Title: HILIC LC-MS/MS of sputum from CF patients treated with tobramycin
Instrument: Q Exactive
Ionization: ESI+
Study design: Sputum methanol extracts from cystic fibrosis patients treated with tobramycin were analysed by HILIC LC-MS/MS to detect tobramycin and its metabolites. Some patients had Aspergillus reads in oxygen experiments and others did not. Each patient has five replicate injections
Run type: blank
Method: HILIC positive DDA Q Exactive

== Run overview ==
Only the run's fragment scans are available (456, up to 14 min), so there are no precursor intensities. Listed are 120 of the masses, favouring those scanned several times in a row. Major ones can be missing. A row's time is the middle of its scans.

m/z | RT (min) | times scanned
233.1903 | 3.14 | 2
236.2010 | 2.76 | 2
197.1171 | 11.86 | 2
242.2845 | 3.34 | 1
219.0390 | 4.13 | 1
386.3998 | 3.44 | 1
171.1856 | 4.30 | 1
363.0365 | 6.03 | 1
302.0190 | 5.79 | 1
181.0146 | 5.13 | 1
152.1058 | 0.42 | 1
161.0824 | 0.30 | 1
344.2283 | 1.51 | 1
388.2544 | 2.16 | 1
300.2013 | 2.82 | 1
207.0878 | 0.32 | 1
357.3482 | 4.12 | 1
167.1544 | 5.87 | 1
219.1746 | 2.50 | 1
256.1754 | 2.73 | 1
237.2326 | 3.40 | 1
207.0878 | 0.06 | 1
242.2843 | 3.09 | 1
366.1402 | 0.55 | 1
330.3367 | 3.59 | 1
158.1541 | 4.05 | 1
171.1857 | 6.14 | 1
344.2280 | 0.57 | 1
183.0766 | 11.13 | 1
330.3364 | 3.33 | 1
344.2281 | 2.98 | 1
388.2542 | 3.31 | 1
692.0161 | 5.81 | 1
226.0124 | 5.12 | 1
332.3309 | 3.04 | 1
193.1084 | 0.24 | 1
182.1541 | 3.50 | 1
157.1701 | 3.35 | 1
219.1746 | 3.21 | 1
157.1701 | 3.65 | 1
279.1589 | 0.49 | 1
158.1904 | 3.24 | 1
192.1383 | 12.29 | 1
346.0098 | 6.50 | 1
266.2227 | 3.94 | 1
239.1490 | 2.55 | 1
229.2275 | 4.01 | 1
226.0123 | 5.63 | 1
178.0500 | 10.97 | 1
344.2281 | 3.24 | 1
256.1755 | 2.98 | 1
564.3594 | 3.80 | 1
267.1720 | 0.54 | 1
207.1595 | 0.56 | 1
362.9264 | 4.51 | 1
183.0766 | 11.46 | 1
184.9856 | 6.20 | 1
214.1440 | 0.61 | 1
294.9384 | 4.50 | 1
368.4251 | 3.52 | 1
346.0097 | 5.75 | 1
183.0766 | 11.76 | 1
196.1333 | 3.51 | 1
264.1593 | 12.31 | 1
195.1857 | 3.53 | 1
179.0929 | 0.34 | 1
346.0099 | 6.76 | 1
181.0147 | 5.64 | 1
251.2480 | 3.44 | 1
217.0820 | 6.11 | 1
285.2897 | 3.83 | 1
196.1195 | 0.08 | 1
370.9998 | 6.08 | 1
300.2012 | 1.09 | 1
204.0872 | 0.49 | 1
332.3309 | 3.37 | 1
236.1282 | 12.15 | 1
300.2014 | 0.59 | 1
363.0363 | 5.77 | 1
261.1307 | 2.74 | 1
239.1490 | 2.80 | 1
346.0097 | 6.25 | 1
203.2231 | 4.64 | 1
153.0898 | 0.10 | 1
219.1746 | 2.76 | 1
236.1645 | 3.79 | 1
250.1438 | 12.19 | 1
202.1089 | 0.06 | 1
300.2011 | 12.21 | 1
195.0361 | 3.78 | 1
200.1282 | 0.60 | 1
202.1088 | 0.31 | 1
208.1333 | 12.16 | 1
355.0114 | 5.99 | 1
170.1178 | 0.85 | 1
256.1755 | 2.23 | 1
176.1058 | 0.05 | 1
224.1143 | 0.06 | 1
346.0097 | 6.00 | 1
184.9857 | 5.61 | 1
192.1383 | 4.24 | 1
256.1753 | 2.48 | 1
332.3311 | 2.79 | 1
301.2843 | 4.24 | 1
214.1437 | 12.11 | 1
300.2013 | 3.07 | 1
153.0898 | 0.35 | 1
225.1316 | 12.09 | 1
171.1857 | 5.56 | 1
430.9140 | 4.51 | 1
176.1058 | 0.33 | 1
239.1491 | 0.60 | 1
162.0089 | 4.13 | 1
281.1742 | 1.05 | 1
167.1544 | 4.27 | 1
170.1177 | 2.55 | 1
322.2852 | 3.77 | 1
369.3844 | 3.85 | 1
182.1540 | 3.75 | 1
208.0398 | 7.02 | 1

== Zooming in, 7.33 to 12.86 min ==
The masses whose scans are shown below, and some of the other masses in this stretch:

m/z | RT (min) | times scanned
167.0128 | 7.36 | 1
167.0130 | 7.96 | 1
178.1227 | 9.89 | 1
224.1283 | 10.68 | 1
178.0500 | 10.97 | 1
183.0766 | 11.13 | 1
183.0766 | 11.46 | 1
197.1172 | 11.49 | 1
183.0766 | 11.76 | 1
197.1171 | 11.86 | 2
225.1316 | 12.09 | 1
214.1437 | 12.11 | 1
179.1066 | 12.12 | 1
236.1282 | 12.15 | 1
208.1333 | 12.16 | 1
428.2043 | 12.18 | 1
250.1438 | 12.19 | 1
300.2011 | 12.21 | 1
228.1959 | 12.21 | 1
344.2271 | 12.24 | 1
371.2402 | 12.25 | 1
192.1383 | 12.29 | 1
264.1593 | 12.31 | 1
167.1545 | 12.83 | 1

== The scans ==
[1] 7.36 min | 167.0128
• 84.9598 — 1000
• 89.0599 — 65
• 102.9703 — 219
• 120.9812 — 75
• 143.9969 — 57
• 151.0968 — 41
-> Reads as inorganic or metal-containing ion.

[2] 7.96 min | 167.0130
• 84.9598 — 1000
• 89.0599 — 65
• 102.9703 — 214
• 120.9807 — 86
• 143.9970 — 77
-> Reads as inorganic or metal-containing ion.

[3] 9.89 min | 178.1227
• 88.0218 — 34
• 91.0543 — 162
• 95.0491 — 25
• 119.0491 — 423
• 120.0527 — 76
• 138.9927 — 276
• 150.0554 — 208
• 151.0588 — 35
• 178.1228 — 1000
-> Ion formula probably C11H16NO+.
Annotated peaks: 178.1228 C11H16NO+ (precursor) | 119.0491 C8H7O+ (C3H9N lost) | 95.0491 C6H7O+ (C5H9N lost) | 91.0543 C7H7+ (C4H9NO lost)
Possible structures for C11H16NO [M]+ (probability): 0.23 [(E)-2-(4-hydroxyphenyl)ethenyl]-trimethylazanium, C[N+](C)(C)C=Cc1ccc(O)cc1 | 0.77 something else

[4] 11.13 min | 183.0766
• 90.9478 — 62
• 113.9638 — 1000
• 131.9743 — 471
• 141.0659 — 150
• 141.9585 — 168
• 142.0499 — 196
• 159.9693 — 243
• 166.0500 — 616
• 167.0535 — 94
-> Ion formula probably C8H11N2O3+. Another ion of the same compound would help confirm this. Much of the strong signal is not assigned to this ion.

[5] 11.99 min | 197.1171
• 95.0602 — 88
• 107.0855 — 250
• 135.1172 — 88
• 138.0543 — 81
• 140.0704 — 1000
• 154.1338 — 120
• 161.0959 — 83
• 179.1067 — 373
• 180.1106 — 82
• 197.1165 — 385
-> [M+H]+ of C11H16O3, probably Loliolide, CC1(C)CC(O)CC2(C)OC(=O)C=C12. Much of the strong signal is not assigned to this ion.

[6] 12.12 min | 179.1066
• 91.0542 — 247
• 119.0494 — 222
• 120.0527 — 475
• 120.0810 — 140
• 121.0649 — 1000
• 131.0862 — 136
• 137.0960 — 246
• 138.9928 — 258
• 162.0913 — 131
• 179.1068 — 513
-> Neutral losses: C2H2O to 137.0960. Fragments with one fitting formula: 137.0960 C9H13O+, 131.0862 C10H11+, 121.0649 C8H9O+, 120.0810 C8H10N+, 91.0542 C7H7+. Commonly read as 91.0542 (benzyl or tropylium), though other structures fit.

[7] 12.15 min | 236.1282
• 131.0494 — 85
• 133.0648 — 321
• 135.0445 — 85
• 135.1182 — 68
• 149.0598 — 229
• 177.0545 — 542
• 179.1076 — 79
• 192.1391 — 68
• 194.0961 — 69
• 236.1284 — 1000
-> Ion formula C13H18NO3+; adduct and structure open.
Annotated peaks: 236.1284 C13H18NO3+ (precursor) | 192.1391 C12H18NO+ (CO2 lost) | 179.1076 C11H15O2+ (C2H3NO lost) | 177.0545 C10H9O3+ (C3H9N lost) | 149.0598 C9H9O2+ (C4H9NO lost) | 135.0445 C8H7O2+ | 133.0648 C9H9O+ | 131.0494 C9H7O+

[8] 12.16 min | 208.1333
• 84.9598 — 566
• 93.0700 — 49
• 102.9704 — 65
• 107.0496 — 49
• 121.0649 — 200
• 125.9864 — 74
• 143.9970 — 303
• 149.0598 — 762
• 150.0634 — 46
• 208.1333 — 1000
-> Ion formula C12H18NO2+; adduct and structure open.
Annotated peaks: 208.1333 C12H18NO2+ (precursor) | 149.0598 C9H9O2+ (C3H9N lost) | 121.0649 C8H9O+ (C4H9NO lost) | 107.0496 C7H7O+ | 93.0700 C7H9+
Possible structures for C12H17NO2 [M]+ (probability): 0.12 Phenylalanine betaine, C[N+](C)(C)C(Cc1ccccc1)C(=O)[O-] | 0.88 something else

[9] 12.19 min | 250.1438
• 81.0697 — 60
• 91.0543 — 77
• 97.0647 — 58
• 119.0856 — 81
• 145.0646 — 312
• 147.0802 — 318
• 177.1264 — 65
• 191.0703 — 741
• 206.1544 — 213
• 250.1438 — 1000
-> Ion formula C14H20NO3+; adduct and structure open.
Annotated peaks: 250.1438 C14H20NO3+ (precursor) | 206.1544 C13H20NO+ (CO2 lost) | 191.0703 C11H11O3+ (C3H9N lost) | 147.0802 C10H11O+ | 145.0646 C10H9O+ | 119.0856 C9H11+ | 97.0647 C6H9O+ | 91.0543 C7H7+ | 81.0697 C6H9+

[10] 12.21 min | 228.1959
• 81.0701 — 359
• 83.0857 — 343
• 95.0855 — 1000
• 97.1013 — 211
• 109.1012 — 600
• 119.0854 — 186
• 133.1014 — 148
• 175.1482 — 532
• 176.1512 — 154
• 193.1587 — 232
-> Ion formula C13H26NO2+; adduct and structure open.
Annotated peaks: 193.1587 C13H21O+ (H2O + NH3 lost) | 175.1482 C13H19+ (2 H2O + NH3 lost) | 133.1014 C10H13+ | 119.0854 C9H11+ | 109.1012 C8H13+ | 97.1013 C7H13+ | 95.0855 C7H11+ | 83.0857 C6H11+ | 81.0701 C6H9+

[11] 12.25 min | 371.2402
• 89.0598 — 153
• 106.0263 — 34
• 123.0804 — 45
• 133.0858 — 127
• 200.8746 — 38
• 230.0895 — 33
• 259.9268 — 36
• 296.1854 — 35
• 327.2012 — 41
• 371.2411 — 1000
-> Fragments with one fitting formula: 133.0858 C6H13O3+, 123.0804 C8H11O+, 89.0598 C4H9O2+. Commonly read as 133.0858 (polyethylene glycol unit), 89.0598 (polyethylene glycol unit), though other structures fit.

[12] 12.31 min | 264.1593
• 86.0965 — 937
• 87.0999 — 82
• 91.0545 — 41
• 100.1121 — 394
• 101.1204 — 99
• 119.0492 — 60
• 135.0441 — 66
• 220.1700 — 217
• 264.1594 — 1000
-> Ion formula probably C15H22NO3+.
Annotated peaks: 264.1594 C15H22NO3+ (precursor) | 220.1700 C14H22NO+ (CO2 lost) | 135.0441 C8H7O2+ | 119.0492 C8H7O+ | 100.1121 C6H14N+ | 91.0545 C7H7+ | 86.0965 C5H12N+

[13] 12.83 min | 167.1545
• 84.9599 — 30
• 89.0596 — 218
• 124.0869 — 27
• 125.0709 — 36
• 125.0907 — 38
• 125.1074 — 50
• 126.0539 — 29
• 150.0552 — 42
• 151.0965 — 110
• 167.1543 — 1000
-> Ion formula probably C10H19N2+. A better scan would help confirm this.

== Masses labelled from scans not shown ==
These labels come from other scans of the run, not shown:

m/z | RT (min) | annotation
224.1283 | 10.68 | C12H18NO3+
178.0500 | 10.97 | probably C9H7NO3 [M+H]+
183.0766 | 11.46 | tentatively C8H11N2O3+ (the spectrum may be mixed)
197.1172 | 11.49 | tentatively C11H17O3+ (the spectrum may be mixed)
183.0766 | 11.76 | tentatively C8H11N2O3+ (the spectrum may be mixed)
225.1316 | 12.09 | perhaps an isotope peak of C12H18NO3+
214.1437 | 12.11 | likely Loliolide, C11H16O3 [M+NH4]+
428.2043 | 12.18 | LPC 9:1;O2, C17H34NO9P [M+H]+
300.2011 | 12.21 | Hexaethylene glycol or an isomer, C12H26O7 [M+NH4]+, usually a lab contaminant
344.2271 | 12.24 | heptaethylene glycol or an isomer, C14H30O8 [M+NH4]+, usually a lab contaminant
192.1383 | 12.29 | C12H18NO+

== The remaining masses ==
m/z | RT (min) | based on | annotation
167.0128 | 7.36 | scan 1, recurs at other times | probably an inorganic or metal-containing ion (perhaps background, or a peak's tail)
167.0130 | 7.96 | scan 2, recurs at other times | probably an inorganic or metal-containing ion (perhaps background, or a peak's tail)
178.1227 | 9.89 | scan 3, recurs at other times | tentatively C11H16NO+ (perhaps background, or a peak's tail)
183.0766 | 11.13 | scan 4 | tentatively C8H11N2O3+ (the spectrum may be mixed)
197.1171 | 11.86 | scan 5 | likely Loliolide, C11H16O3 [M+H]+ (the spectrum may be mixed)
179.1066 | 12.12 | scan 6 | unknown
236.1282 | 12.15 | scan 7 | C13H18NO3+
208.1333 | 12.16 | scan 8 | C12H18NO2+
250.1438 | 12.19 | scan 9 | C14H20NO3+
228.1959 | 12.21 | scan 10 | C13H26NO2+
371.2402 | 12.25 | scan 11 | unknown
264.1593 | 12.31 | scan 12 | tentatively C15H22NO3+
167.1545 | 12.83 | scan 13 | tentatively C10H19N2+